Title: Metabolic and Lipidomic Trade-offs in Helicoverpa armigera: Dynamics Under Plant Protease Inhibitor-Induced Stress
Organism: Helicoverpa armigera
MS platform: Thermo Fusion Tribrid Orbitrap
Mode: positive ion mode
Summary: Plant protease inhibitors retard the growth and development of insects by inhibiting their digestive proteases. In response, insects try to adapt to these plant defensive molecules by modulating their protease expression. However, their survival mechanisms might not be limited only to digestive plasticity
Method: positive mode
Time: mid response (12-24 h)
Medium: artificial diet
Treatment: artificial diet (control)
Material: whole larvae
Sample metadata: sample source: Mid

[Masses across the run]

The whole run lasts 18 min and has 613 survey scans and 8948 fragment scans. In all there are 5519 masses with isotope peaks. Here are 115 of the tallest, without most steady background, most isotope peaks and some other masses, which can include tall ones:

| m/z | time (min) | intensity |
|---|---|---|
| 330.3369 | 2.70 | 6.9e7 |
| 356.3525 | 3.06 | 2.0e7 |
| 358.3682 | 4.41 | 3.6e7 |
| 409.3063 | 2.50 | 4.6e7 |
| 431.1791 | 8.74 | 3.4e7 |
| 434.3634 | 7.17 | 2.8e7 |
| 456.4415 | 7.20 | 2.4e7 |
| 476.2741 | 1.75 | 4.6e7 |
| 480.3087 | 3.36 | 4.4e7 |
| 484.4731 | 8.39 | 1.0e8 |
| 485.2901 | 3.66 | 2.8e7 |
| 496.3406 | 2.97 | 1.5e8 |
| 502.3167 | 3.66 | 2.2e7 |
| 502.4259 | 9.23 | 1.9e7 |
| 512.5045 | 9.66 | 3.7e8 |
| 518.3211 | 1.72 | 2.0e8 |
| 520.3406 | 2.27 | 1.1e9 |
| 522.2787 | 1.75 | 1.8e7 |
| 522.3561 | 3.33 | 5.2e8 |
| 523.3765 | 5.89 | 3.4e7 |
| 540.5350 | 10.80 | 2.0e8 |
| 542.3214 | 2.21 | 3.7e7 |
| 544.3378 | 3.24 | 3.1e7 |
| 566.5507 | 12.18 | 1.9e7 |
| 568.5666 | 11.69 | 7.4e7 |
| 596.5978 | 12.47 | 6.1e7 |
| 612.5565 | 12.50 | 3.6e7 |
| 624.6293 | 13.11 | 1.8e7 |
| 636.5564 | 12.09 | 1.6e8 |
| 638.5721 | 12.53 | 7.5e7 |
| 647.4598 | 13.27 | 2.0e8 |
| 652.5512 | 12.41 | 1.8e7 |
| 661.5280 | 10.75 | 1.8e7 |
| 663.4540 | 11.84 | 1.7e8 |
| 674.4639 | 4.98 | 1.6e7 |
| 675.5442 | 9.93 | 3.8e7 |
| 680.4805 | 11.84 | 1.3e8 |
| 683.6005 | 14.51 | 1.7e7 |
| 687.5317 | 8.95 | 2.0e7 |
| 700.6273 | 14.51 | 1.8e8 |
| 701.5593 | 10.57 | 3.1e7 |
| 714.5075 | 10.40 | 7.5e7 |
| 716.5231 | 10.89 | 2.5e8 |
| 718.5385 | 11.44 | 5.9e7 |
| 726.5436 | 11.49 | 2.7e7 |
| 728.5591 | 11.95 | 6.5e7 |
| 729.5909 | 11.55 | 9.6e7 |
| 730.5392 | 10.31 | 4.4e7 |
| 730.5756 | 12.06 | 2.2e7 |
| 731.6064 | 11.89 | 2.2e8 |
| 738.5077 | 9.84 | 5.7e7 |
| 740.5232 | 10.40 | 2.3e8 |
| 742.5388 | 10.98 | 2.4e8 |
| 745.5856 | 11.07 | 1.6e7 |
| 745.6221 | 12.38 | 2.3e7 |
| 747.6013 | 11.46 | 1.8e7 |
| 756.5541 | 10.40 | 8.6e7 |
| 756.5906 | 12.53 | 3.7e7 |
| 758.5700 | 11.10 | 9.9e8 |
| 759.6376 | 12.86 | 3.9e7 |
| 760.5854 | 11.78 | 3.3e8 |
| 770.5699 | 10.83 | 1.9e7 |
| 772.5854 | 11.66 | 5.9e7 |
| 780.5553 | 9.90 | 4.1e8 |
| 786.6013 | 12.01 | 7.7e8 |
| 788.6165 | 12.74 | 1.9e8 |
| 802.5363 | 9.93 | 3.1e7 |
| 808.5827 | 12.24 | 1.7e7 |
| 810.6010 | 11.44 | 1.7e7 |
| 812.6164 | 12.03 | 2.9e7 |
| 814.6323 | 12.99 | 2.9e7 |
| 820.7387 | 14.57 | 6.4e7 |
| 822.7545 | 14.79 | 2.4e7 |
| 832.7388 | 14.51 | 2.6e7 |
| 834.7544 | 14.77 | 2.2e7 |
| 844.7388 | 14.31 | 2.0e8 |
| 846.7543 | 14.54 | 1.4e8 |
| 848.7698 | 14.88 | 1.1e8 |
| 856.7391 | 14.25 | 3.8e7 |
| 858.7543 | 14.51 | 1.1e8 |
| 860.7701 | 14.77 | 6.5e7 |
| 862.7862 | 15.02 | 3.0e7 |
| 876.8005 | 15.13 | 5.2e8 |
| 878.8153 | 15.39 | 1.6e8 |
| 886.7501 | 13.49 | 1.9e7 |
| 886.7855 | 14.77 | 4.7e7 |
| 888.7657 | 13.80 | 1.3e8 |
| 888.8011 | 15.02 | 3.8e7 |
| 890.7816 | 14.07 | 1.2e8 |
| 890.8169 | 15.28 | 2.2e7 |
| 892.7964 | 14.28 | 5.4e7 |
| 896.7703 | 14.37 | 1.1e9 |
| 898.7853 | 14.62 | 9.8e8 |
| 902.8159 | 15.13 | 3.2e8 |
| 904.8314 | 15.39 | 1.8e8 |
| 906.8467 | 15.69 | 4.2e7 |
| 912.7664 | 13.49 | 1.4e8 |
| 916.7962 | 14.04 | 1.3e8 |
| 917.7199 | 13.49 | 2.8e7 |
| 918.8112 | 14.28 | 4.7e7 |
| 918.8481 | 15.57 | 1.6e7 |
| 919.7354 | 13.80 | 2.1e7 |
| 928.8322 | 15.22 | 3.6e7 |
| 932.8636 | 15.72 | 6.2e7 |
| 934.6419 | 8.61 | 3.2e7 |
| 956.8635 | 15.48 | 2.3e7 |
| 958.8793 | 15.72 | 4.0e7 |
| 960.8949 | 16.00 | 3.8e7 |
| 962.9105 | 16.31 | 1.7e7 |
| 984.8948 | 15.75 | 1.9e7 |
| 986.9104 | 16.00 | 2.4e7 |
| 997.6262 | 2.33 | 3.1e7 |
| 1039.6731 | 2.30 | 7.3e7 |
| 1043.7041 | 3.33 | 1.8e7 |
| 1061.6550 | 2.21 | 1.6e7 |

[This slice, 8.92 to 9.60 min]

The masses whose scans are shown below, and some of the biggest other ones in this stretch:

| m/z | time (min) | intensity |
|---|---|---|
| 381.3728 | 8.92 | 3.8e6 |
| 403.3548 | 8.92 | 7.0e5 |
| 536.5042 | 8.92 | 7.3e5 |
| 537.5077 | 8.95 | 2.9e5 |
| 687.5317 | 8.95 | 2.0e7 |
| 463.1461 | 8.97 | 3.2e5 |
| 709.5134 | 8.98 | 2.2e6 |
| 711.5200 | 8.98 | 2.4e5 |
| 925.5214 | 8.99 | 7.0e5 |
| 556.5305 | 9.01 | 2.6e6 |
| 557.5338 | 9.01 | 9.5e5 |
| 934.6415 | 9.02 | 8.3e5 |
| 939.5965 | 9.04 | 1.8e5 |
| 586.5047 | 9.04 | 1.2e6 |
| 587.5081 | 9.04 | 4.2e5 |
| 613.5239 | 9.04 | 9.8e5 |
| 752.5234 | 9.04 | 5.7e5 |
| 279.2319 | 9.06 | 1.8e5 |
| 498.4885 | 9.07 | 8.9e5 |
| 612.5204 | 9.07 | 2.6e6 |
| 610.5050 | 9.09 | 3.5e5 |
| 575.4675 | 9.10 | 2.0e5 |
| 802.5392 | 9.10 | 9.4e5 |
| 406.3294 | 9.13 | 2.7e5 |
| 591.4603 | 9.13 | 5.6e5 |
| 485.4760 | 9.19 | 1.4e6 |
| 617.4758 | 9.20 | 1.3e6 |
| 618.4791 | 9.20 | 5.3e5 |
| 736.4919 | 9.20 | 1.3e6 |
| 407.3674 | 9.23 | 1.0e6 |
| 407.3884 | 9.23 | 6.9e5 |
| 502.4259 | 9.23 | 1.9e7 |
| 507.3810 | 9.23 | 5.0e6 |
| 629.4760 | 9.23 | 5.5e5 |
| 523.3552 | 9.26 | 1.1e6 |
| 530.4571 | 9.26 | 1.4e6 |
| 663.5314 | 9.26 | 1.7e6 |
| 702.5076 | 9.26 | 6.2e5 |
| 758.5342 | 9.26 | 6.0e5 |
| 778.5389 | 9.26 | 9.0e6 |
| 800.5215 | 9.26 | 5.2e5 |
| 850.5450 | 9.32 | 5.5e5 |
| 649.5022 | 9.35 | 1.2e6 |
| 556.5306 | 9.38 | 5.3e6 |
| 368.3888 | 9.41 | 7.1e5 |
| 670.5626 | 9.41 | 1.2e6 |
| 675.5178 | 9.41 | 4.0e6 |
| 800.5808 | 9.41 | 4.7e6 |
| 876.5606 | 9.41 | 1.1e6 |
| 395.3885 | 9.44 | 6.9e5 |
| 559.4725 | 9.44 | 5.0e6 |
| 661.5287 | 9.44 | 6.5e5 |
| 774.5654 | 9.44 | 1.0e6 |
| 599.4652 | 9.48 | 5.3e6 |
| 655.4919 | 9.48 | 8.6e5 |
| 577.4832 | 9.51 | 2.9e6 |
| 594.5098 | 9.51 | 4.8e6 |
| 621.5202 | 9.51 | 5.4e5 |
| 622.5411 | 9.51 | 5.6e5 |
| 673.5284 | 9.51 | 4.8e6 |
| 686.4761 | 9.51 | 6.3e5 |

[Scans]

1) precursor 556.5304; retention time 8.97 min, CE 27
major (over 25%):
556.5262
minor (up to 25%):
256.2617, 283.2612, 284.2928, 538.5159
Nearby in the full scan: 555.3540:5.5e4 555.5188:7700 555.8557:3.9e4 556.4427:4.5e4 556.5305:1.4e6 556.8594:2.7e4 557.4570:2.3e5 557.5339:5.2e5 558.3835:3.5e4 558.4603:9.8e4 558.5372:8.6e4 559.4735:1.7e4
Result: The ion is C34H70NO4+. Estimated probability 0.97.
Peak formulas, by exact mass: 256.2617 = C16H34NO+ | 283.2612 = C18H35O2+ | 284.2928 = C18H38NO+ | 538.5159 = C34H68NO3+ (loss of H2O) | 556.5262 = C34H70NO4+ (precursor)

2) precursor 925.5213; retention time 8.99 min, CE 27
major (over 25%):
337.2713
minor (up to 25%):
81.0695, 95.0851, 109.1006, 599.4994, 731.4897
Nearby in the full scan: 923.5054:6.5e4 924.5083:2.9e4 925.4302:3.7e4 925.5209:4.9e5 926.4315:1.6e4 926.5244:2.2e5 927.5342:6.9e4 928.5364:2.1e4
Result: [M+H]+ of C45H82O15P2; probably DLCL 36:4, CCCCCC=CC=CCCCCCCCCC(=O)OCC(O)COP(=O)(O)OCC(O)COP(=O)(O)OCC(O)COC(=O)CCCCCCCCC=CC=CCCCCC or a near isomer. Estimated probability 0.72.
Ranked candidates for C45H82O15P2 [M+H]+: DLCL 36:4, CCCCCC=CC=CCCCCCCCCC(=O)OCC(O)COP(=O)(O)OCC(O)COP(=O)(O)OCC(O)COC(=O)CCCCCCCCC=CC=CCCCCC 0.39 | other 0.61
Peak formulas, by exact mass: 81.0695 = C6H9+ | 95.0851 = C7H11+ | 109.1006 = C8H13+ | 337.2713 = C21H37O3+ | 599.4994 = C39H67O4+

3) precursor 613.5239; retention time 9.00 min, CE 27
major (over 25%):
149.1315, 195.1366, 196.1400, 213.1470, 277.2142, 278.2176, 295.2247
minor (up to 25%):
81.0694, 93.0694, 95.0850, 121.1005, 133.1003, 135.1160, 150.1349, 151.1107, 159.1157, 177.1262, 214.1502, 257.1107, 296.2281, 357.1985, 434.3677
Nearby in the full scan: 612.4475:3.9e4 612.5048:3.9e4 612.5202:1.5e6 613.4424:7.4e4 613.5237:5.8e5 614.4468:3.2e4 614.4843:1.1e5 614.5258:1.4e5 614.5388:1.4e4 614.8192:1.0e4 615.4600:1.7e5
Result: Best ion formula, uncertain: C36H70NO6+. What was isolated is the M+1 isotope of that ion. Estimated probability 0.73.

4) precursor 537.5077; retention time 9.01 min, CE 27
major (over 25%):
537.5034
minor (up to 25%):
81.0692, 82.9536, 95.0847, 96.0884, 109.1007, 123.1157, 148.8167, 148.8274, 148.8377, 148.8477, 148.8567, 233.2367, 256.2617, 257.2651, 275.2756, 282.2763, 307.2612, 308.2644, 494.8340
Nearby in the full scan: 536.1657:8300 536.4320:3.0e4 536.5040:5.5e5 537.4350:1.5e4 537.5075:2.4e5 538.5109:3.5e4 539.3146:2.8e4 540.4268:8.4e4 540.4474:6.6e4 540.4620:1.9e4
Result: The ion is C34H66NO3+. What was isolated is the M+1 isotope of that ion.

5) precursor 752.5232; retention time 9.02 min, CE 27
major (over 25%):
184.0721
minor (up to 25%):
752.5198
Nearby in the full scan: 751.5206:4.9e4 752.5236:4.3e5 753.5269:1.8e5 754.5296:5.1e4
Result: [M+H]+ of PC 34:5, C42H74NO8P. Estimated probability 0.99.
Peak formulas, by exact mass: 184.0721 = C5H15NO4P+ | 752.5198 = C42H75NO8P+ (precursor)

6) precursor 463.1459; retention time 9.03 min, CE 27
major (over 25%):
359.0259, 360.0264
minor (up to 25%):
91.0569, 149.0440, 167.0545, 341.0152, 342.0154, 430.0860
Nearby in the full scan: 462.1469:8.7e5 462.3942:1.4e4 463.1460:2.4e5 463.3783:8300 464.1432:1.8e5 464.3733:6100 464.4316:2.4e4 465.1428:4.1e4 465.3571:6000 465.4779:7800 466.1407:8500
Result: Reads as siloxane background ion. A better scan would help confirm this. Estimated probability 0.93.

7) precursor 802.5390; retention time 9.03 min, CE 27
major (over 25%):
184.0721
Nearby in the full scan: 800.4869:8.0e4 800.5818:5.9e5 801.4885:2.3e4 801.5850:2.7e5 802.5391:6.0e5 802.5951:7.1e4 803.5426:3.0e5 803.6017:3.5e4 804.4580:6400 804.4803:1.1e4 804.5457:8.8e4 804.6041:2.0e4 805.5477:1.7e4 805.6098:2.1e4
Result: C46H77NO8P+; most likely C46H76NO8P as [M+H]+. No structure assigned. Estimated probability 0.85.
Peak formulas, by exact mass: 184.0721 = C5H15NO4P+

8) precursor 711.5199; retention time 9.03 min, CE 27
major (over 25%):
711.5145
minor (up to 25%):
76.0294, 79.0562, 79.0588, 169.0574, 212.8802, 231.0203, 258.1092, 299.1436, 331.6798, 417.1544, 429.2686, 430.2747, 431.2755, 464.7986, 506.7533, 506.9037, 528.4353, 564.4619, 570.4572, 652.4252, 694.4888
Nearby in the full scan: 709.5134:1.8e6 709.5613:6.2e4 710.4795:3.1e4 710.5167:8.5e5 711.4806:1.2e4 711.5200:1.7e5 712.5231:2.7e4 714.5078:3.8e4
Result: Best ion formula, uncertain: C41H70N2NaO6+. What was isolated is the M+2 isotope of that ion.

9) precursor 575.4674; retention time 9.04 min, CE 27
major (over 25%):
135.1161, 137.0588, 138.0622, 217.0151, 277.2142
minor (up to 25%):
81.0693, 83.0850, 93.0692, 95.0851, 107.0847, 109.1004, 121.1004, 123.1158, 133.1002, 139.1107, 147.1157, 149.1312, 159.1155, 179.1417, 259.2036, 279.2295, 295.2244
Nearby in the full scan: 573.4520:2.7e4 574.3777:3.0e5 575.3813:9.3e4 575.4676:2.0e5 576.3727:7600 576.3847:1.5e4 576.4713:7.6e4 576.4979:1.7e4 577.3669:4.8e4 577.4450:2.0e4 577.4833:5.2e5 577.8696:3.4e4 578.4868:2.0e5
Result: Best ion formula, uncertain: C36H63O5+. Another ion of the same compound would help confirm this. Estimated probability 0.75.
Peak formulas, by exact mass: 81.0693 = C6H9+ | 83.0850 = C6H11+ | 93.0692 = C7H9+ | 95.0851 = C7H11+ | 107.0847 = C8H11+ | 109.1004 = C8H13+ | 121.1004 = C9H13+ | 123.1158 = C9H15+ | 133.1002 = C10H13+ | 135.1161 = C10H15+ | 137.0588 = C8H9O2+ | 139.1107 = C9H15O+ | 147.1157 = C11H15+ | 149.1312 = C11H17+ | 159.1155 = C12H15+ | 179.1417 = C12H19O+ | 259.2036 = C18H27O+ | 277.2142 = C18H29O2+ | 279.2295 = C18H31O2+ | 295.2244 = C18H31O3+

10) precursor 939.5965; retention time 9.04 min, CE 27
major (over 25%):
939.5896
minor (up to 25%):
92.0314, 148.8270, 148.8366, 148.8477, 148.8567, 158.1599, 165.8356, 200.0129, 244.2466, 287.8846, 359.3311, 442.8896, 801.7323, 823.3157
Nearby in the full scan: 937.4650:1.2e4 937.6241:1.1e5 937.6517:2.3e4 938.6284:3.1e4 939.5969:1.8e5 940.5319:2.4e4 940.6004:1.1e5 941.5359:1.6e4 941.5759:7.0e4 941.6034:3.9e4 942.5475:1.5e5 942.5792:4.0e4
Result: Best ion formula, uncertain: C56H84NaO10+. Another ion of the same compound would help confirm this.

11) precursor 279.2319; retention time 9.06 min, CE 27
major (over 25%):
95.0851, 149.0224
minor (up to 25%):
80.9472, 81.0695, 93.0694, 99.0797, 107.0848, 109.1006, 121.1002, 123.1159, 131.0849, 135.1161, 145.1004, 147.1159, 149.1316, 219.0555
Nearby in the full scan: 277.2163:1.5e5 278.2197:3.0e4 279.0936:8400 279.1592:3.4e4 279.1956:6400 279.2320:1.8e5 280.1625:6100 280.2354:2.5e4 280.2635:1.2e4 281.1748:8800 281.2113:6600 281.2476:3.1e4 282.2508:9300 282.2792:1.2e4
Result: The ion is C18H31O2+. Much of the strong signal is not assigned to this ion.

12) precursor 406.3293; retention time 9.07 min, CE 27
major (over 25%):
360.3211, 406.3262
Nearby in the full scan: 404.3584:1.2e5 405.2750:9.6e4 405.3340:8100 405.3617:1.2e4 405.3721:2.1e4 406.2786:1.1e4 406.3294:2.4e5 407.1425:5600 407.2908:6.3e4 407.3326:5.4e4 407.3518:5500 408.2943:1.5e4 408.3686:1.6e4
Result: The ion is C23H45NNaO3+. A better scan would help confirm this. Estimated probability 0.90.
Ranked candidates for C23H45NO3 [M+Na]+: Serinolamide A, CCCCCCCCCCCCCC=CCCC(=O)N(C)C(CO)COC 0.21 | other 0.79
Peak formulas, by exact mass: 360.3211 = C22H43NNaO+ (loss of CH2O2) | 406.3262 = C23H45NNaO3+ (precursor)

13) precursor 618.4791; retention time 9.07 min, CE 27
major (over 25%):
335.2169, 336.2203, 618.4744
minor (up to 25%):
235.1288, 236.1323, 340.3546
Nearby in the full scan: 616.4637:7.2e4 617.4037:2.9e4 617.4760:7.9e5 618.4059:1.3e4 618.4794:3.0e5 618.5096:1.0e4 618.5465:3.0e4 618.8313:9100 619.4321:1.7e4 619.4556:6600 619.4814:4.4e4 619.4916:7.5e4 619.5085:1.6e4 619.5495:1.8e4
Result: C36H66NaO6+; most likely C36H66O6 as [M+Na]+. No structure assigned. What was isolated is the M+1 isotope of that ion. Estimated probability 0.84.

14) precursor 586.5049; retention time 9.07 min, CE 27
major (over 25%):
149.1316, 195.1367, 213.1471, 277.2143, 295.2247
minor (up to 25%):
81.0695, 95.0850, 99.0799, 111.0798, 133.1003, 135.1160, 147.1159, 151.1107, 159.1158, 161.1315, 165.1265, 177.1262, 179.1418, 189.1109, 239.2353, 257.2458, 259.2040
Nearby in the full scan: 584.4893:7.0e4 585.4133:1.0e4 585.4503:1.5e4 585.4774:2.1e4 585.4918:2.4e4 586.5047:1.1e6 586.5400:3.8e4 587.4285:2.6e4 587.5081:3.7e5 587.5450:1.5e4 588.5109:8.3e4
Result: C34H68NO6+; most likely C34H64O6 as [M+NH4]+. No structure assigned. Estimated probability 0.92. Class: Fatty Acyls.
Peak formulas, by exact mass: 81.0695 = C6H9+ | 95.0850 = C7H11+ | 99.0799 = C6H11O+ | 111.0798 = C7H11O+ | 133.1003 = C10H13+ | 135.1160 = C10H15+ | 147.1159 = C11H15+ | 149.1316 = C11H17+ | 151.1107 = C10H15O+ | 159.1158 = C12H15+ | 161.1315 = C12H17+ | 165.1265 = C11H17O+ | 177.1262 = C12H17O+ | 179.1418 = C12H19O+ | 189.1109 = C9H17O4+ | 195.1367 = C12H19O2+ | 213.1471 = C12H21O3+ | 239.2353 = C16H31O+ | 257.2458 = C16H33O2+ | 259.2040 = C18H27O+ | 277.2143 = C18H29O2+ | 295.2247 = C18H31O3+

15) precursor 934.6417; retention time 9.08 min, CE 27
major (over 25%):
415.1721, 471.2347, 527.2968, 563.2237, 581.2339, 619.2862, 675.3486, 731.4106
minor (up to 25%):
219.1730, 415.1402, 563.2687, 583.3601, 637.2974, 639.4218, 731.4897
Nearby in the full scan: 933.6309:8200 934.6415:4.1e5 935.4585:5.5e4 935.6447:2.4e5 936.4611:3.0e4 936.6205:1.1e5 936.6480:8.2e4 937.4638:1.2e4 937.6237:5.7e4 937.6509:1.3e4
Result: Tentatively CC(C)(C)c1cc(CCC(=O)OCC(CO)(COC(=O)CCc2cc(C(C)(C)C)c(O)c(C(C)(C)C)c2)COC(=O)CCc2cc(C(C)(C)C)c(O)c(C(C)(C)C)c2)cc(C(C)(C)C)c1O (C56H84O10, [M+NH4]+). Estimated probability 0.70.
Ranked candidates for C56H84O10 [M+NH4]+: CC(C)(C)c1cc(CCC(=O)OCC(CO)(COC(=O)CCc2cc(C(C)(C)C)c(O)c(C(C)(C)C)c2)COC(=O)CCc2cc(C(C)(C)C)c(O)c(C(C)(C)C)c2)cc(C(C)(C)C)c1O 0.70 | other 0.30
Peak formulas, by exact mass: 219.1730 = C15H23O+ | 415.1721 = C23H27O7+ | 471.2347 = C27H35O7+ | 527.2968 = C31H43O7+ | 581.2339 = C32H37O10+ | 583.3601 = C35H51O7+ | 637.2974 = C36H45O10+ | 639.4218 = C39H59O7+

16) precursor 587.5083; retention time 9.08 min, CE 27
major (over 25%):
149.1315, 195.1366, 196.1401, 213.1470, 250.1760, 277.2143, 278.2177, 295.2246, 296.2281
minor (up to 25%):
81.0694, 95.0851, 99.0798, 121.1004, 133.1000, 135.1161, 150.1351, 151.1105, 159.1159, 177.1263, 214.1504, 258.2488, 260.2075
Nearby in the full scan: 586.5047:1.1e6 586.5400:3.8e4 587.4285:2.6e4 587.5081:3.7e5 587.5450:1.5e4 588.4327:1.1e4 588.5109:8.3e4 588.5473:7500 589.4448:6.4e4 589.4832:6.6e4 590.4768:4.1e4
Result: C34H68NO6+; most likely C34H64O6 as [M+NH4]+. No structure assigned. What was isolated is the M+1 isotope of that ion. Estimated probability 0.85.

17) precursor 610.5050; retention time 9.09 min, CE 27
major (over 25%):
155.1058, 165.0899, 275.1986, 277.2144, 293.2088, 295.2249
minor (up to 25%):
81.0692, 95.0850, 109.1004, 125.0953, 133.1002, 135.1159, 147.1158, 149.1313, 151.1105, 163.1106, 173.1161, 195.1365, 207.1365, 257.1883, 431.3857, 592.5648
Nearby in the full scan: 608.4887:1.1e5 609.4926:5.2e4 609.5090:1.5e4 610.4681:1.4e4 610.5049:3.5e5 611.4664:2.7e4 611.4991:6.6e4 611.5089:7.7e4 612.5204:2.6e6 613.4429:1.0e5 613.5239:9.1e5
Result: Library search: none. Ranked ion formulas (unconfirmed): C36H68NO6+ 0.89. If right, neutral C36H64O6, [M+NH4]+. Assuming C36H68NO6+: fragment formulas: 431.3857 C29H51O2+, 295.2249 C18H31O3+, 293.2088 C18H29O3+, 277.2144 C18H29O2+, 275.1986 C18H27O2+, 257.1883 C18H25O+, 207.1365 C13H19O2+, 195.1365 C12H19O2+, 173.1161 C9H17O3+, 165.0899 C10H13O2+, 163.1106 C11H15O+, 155.1058 C9H15O2+, 151.1105 C10H15O+, 149.1313 C11H17+, 147.1158 C11H15+, 135.1159 C10H15+, 133.1002 C10H13+, 125.0953 C8H13O+, 109.1004 C8H13+, 95.0850 C7H11+, 81.0692 C6H9+.

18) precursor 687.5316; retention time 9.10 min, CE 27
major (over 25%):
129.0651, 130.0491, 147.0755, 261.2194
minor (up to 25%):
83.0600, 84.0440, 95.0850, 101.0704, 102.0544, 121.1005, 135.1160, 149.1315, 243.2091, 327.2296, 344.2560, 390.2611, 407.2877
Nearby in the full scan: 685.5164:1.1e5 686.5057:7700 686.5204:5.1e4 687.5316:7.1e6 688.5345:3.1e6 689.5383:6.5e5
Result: Tentatively CCCCCC=CCC=CCCCCCCCC(=O)OC(C)CCCC=CCC=CCCCCCCCC(=O)NC(CCC(N)=O)C(=O)O or a related isomer (C41H70N2O6, [M+H]+). Estimated probability 0.52.
Ranked candidates for C41H70N2O6 [M+H]+: CCCCCC=CCC=CCCCCCCCC(=O)OC(C)CCCC=CCC=CCCCCCCCC(=O)NC(CCC(N)=O)C(=O)O 0.29 | CCCCCC=CCC=CCCCCCCCC(=O)OC(C=CCC=CCCCCC)CCCCCCC(=O)NC(CCC(N)=O)C(=O)O (in silico) 0.04 | other 0.67
Peak formulas, by exact mass: 83.0600 = C4H7N2+ | 84.0440 = C4H6NO+ | 95.0850 = C7H11+ | 101.0704 = C4H9N2O+ | 102.0544 = C4H8NO2+ | 121.1005 = C9H13+ | 129.0651 = C5H9N2O2+ | 130.0491 = C5H8NO3+ | 135.1160 = C10H15+ | 147.0755 = C5H11N2O3+ | 149.1315 = C11H17+ | 243.2091 = C18H27+ | 261.2194 = C18H29O+ | 327.2296 = C22H31O2+ | 344.2560 = C22H34NO2+ | 390.2611 = C23H36NO4+ | 407.2877 = C23H39N2O4+

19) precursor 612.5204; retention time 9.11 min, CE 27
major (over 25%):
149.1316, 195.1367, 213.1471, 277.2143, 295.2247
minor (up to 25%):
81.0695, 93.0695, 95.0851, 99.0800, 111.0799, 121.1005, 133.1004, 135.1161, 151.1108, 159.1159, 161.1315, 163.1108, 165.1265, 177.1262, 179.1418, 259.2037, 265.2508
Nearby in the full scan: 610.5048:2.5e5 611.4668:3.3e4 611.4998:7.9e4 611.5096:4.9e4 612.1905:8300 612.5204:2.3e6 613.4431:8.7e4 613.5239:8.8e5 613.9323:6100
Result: Best ion formula, uncertain: C36H70NO6+. Estimated probability 0.65.
Peak formulas, by exact mass: 81.0695 = C6H9+ | 93.0695 = C7H9+ | 95.0851 = C7H11+ | 99.0800 = C6H11O+ | 111.0799 = C7H11O+ | 121.1005 = C9H13+ | 133.1004 = C10H13+ | 135.1161 = C10H15+ | 149.1316 = C11H17+ | 151.1108 = C10H15O+ | 159.1159 = C12H15+ | 161.1315 = C12H17+ | 163.1108 = C11H15O+ | 165.1265 = C11H17O+ | 177.1262 = C12H17O+ | 179.1418 = C12H19O+ | 195.1367 = C12H19O2+ | 213.1471 = C12H21O3+ | 259.2037 = C18H27O+ | 265.2508 = C18H33O+ | 277.2143 = C18H29O2+ | 295.2247 = C18H31O3+

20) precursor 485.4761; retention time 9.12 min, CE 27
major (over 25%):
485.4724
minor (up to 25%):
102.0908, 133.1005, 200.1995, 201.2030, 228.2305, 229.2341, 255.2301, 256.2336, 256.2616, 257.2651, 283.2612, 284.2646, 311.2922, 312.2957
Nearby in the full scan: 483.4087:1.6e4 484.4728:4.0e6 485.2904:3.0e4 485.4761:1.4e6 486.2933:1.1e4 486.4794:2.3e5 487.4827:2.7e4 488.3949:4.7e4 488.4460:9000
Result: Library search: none. Formula: undetermined. Small ions: 133.1005 C10H13+, 102.0908 C5H12NO+.

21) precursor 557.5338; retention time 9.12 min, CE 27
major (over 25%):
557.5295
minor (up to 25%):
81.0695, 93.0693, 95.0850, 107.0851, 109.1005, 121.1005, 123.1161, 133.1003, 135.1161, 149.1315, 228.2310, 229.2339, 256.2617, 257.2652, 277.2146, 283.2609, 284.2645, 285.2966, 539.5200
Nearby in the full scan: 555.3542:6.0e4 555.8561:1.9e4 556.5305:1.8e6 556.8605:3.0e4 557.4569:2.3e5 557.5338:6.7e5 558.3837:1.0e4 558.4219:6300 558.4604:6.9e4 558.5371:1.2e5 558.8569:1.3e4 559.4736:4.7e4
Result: A weak lead: Cer 34:0;O3, C34H69NO4, [M+H]+. What was isolated is the M+1 isotope of that ion. Estimated probability 0.68.

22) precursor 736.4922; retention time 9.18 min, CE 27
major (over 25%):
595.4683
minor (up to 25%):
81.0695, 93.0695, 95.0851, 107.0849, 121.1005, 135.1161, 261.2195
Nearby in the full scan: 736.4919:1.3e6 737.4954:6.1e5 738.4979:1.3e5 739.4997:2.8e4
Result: [M+H]+ of PE 36:6, C41H70NO8P (rule-based lipid annotation). Sum composition; the individual chains are not resolved.
Peak formulas, by exact mass: 81.0695 = C6H9+ | 93.0695 = C7H9+ | 95.0851 = C7H11+ | 107.0849 = C8H11+ | 121.1005 = C9H13+ | 135.1161 = C10H15+ | 261.2195 = C18H29O+ | 595.4683 = C39H63O4+ (loss of C2H8NO4P)

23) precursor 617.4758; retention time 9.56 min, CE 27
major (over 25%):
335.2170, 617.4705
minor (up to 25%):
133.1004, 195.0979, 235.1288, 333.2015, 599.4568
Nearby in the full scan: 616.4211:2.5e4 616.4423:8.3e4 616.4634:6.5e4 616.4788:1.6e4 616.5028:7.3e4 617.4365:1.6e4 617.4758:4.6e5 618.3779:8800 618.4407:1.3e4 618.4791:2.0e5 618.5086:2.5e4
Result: C36H66NaO6+; most likely C36H66O6 as [M+Na]+. No structure assigned. Estimated probability 0.88.
Peak formulas, by exact mass: 133.1004 = C10H13+ | 195.0979 = C9H16NaO3+ | 235.1288 = C12H20NaO3+ | 333.2015 = C18H30NaO4+ | 335.2170 = C18H32NaO4+ | 617.4705 = C36H66NaO6+ (precursor)

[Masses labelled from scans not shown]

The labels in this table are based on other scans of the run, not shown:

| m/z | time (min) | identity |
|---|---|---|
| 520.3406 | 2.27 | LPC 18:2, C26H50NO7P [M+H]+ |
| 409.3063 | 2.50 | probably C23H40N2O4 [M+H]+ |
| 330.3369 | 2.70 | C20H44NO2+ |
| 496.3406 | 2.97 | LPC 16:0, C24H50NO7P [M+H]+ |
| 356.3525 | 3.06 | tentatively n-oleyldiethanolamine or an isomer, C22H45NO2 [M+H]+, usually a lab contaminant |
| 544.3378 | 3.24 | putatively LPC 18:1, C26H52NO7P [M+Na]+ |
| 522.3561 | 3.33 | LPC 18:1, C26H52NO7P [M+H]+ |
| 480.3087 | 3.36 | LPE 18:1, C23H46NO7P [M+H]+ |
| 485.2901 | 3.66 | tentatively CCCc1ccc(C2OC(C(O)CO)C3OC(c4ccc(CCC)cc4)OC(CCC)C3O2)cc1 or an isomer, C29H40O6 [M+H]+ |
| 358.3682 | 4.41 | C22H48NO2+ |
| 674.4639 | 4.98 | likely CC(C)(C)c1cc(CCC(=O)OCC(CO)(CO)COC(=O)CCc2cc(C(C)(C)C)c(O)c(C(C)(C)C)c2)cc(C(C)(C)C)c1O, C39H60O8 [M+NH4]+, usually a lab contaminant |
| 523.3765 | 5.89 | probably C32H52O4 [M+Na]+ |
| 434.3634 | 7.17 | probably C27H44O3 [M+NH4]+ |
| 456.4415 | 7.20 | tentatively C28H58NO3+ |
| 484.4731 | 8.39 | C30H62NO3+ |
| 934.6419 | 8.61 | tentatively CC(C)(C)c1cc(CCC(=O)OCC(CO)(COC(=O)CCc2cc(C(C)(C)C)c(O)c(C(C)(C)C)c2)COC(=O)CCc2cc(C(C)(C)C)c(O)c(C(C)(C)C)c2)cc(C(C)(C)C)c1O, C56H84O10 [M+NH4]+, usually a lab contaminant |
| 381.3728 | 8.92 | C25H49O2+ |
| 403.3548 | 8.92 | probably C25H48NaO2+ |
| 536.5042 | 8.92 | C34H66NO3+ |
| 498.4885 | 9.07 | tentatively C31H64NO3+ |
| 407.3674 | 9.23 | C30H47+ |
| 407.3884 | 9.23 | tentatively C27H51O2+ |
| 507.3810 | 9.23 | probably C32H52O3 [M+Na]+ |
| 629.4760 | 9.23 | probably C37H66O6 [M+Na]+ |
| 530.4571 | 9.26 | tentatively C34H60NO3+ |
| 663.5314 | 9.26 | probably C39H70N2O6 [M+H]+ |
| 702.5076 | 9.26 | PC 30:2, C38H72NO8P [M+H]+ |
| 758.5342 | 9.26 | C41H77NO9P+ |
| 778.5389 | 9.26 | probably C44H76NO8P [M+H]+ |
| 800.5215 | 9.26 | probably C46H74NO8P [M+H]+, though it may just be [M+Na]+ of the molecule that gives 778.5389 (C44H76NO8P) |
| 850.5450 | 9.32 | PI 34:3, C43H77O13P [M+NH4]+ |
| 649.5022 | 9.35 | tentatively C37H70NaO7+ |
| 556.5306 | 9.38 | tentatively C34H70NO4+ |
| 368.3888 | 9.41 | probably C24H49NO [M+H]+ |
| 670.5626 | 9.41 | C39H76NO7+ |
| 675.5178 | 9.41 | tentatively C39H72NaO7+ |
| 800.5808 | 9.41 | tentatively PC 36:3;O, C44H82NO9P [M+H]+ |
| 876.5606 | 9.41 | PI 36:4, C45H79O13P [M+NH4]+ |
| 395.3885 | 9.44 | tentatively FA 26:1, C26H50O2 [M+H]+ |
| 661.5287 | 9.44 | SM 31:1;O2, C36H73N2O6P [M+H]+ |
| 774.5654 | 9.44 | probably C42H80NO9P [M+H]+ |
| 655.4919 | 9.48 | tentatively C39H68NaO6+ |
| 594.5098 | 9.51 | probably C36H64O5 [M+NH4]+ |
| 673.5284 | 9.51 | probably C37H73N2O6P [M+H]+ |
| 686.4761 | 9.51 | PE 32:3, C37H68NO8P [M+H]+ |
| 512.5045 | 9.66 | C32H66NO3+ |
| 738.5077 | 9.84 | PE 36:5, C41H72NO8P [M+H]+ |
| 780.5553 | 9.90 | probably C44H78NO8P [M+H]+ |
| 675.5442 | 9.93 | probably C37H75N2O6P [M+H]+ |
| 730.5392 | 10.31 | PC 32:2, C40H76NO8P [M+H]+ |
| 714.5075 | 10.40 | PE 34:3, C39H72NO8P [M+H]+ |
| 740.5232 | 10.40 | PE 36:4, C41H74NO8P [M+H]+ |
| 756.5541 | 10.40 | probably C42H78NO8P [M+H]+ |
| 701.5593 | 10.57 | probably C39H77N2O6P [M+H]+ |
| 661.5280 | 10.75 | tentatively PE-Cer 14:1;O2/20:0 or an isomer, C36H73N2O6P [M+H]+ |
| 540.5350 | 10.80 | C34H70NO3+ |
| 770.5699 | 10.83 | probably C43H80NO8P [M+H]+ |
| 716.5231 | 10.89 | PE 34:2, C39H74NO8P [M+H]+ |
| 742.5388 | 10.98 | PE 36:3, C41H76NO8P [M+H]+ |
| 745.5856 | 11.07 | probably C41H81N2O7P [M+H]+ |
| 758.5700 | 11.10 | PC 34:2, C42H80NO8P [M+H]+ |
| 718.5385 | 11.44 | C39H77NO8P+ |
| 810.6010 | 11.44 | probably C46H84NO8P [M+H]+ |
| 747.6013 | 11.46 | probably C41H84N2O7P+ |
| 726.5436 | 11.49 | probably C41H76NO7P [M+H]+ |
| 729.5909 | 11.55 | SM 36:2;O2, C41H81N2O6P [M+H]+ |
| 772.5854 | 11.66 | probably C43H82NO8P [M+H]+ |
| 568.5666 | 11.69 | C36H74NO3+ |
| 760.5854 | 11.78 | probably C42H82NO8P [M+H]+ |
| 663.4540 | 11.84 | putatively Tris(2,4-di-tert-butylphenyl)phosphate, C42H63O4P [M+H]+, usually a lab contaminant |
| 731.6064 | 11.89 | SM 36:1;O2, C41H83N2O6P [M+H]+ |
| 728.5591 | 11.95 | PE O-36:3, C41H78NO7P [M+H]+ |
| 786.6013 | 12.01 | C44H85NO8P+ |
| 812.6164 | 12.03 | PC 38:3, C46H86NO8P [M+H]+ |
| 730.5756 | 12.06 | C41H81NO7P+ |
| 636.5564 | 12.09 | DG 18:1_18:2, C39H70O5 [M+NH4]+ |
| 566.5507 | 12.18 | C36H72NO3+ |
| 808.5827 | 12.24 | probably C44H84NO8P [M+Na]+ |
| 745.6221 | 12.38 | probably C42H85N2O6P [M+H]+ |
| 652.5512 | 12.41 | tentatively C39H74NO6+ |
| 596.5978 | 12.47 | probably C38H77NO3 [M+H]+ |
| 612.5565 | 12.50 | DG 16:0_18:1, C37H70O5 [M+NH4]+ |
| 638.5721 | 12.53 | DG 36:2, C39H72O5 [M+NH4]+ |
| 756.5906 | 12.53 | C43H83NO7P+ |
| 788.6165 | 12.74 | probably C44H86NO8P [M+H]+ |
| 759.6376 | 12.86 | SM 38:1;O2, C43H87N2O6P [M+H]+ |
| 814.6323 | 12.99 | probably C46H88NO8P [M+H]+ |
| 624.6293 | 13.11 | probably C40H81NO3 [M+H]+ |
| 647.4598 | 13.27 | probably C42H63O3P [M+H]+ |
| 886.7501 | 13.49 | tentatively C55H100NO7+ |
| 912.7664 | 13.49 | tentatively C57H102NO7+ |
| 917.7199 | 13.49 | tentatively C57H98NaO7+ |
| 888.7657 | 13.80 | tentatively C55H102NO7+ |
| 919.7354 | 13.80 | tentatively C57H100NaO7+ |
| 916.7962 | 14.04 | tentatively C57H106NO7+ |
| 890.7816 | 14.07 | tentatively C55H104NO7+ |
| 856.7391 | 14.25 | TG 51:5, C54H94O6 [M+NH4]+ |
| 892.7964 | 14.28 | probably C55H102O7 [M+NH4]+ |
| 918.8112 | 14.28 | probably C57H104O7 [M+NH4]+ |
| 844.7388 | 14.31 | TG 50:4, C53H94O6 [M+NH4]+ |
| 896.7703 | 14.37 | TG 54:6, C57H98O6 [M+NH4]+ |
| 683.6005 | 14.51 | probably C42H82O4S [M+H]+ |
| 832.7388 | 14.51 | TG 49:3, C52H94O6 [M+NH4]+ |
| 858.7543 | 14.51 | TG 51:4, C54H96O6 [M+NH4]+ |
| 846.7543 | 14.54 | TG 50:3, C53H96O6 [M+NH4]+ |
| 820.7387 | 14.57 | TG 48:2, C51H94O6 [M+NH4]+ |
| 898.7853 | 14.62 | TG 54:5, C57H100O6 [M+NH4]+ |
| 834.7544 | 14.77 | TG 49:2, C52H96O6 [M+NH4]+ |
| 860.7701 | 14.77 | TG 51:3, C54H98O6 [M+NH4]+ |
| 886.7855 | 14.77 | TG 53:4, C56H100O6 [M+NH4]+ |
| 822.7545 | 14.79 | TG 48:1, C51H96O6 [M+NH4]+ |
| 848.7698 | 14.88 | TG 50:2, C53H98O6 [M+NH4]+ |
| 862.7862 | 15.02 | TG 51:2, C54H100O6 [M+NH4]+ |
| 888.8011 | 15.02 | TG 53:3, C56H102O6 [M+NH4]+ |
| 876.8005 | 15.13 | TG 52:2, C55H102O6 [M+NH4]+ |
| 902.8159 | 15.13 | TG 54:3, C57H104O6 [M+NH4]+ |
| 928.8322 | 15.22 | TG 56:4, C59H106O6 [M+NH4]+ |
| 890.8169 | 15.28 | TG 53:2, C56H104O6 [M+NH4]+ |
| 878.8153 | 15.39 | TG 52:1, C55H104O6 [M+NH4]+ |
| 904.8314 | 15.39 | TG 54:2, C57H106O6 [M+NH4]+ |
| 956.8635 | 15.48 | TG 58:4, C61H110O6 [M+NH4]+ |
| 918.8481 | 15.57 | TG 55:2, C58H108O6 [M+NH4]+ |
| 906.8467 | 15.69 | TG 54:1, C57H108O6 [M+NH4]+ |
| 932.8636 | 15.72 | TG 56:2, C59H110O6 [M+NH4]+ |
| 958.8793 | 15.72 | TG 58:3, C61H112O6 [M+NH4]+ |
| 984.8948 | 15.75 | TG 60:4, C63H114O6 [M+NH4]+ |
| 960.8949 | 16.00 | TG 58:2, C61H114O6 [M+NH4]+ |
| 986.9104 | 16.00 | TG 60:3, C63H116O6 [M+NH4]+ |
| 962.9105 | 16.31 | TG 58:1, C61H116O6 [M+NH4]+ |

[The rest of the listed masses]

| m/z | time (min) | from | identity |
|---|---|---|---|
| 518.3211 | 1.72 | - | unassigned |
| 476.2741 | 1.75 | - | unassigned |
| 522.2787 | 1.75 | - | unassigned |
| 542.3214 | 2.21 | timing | probably [M+Na]+ of the molecule that gives 520.3406 (LPC 18:2) |
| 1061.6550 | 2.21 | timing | probably [2M+Na]+ of the molecule that gives 520.3406 (LPC 18:2) |
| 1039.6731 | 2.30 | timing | probably [2M+H]+ of the molecule that gives 520.3406 (LPC 18:2) |
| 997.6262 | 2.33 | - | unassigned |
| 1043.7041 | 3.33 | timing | probably [2M+H]+ of the molecule that gives 522.3561 (LPC 18:1) |
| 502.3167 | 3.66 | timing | probably [M+NH4]+ of the molecule that gives 485.2901 (C29H40O6) |
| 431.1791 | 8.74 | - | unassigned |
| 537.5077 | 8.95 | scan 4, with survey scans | probably an isotope peak of 536.5042 |
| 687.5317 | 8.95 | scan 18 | tentatively CCCCCC=CCC=CCCCCCCCC(=O)OC(C)CCCC=CCC=CCCCCCCCC(=O)NC(CCC(N)=O)C(=O)O or an isomer, C41H70N2O6 [M+H]+ |
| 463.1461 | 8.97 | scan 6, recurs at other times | probably a siloxane background ion (perhaps background, or a peak's tail) |
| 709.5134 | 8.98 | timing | probably [M+Na]+ of the molecule that gives 687.5317 (C41H70N2O6) |
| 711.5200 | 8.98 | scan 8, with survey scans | probably an isotope peak of 709.5134 |
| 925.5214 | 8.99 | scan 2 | likely DLCL 36:4 or an isomer, C45H82O15P2 [M+H]+ |
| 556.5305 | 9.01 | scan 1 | C34H70NO4+ |
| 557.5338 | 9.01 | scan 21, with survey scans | probably an isotope peak of 556.5305 |
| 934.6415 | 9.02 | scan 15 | tentatively CC(C)(C)c1cc(CCC(=O)OCC(CO)(COC(=O)CCc2cc(C(C)(C)C)c(O)c(C(C)(C)C)c2)COC(=O)CCc2cc(C(C)(C)C)c(O)c(C(C)(C)C)c2)cc(C(C)(C)C)c1O, C56H84O10 [M+NH4]+, usually a lab contaminant |
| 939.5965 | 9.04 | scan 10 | tentatively C56H84NaO10+ |
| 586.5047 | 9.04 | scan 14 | probably C34H64O6 [M+NH4]+ |
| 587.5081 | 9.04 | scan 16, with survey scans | probably an isotope peak of 586.5047 |
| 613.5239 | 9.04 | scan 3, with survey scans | probably an isotope peak of 612.5204 |
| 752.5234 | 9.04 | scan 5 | PC 34:5, C42H74NO8P [M+H]+ |
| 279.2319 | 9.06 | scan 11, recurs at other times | probably C18H31O2+ (the spectrum may be mixed) (perhaps background, or a peak's tail) |
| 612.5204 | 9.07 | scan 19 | tentatively C36H70NO6+ |
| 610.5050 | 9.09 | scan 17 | unassigned |
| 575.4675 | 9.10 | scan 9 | tentatively C36H63O5+ |
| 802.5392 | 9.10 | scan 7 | probably C46H76NO8P [M+H]+ |
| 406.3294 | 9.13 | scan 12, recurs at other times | probably C23H45NNaO3+ (perhaps background, or a peak's tail) |
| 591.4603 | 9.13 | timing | probably [M+Na]+ of the molecule that gives 586.5047 (C34H64O6) |
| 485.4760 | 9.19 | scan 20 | unassigned |
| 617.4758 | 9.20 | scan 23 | probably C36H66O6 [M+Na]+ |
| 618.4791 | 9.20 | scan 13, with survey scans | probably an isotope peak of 617.4758 |
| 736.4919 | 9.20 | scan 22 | PE 36:6, C41H70NO8P [M+H]+ |
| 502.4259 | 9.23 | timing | probably [M+NH4]+ of the molecule that gives 507.3810 (C32H52O3) |
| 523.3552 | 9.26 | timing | probably [M+K]+ of the molecule that gives 507.3810 (C32H52O3) |
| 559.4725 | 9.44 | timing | probably [M+H-H2O]+ of the molecule that gives 594.5098 (C36H64O5) |
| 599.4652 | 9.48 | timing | probably [M+Na]+ of the molecule that gives 594.5098 (C36H64O5) |
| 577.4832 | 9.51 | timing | probably [M+H]+ of the molecule that gives 594.5098 (C36H64O5) |
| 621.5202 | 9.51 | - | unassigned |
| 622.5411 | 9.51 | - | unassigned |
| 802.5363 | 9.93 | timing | probably [M+Na]+ of the molecule that gives 780.5553 (C44H78NO8P) |
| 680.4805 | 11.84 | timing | probably [M+NH4]+ of the molecule that gives 663.4540 (putatively Tris(2,4-di-tert-butylphenyl)phosphate), usually a lab contaminant |
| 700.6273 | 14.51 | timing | probably [M+NH4]+ of the molecule that gives 683.6005 (C42H82O4S) |

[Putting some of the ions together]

- At 2.27 min, 4 masses probably come from one molecule, LPC 18:2 (C26H50NO7P): 520.3406 [M+H]+, 542.3214 [M+Na]+, 1039.6731 [2M+H]+ and 1061.6550 [2M+Na]+.
- At 3.33 min, 2 masses probably come from one molecule, LPC 18:1 (C26H52NO7P): 522.3561 [M+H]+ and 1043.7041 [2M+H]+.
- At 3.66 min, 2 masses probably come from one molecule, tentatively CCCc1ccc(C2OC(C(O)CO)C3OC(c4ccc(CCC)cc4)OC(CCC)C3O2)cc1 or an isomer (C29H40O6): 485.2901 [M+H]+ and 502.3167 [M+NH4]+.
- At 8.95 min, 2 masses probably come from one molecule, tentatively CCCCCC=CCC=CCCCCCCCC(=O)OC(C)CCCC=CCC=CCCCCCCCC(=O)NC(CCC(N)=O)C(=O)O or an isomer (C41H70N2O6): 687.5317 [M+H]+ and 709.5134 [M+Na]+.
- At 9.04 min, 2 masses probably come from one molecule, C34H64O6: 586.5047 [M+NH4]+ and 591.4603 [M+Na]+.
- At 9.23 min, 3 masses probably come from one molecule, C32H52O3: 507.3810 [M+Na]+, 502.4259 [M+NH4]+ and 523.3552 [M+K]+.
- At 9.51 min, 4 masses probably come from one molecule, C36H64O5: 594.5098 [M+NH4]+, 577.4832 [M+H]+, 599.4652 [M+Na]+ and 559.4725 [M+H-H2O]+.
- At 9.90 min, 2 masses probably come from one molecule, C44H78NO8P: 780.5553 [M+H]+ and 802.5363 [M+Na]+.
- At 11.84 min, 2 masses probably come from one molecule, putatively Tris(2,4-di-tert-butylphenyl)phosphate (C42H63O4P), usually a lab contaminant: 663.4540 [M+H]+ and 680.4805 [M+NH4]+.
- At 14.51 min, 2 masses probably come from one molecule, C42H82O4S: 683.6005 [M+H]+ and 700.6273 [M+NH4]+.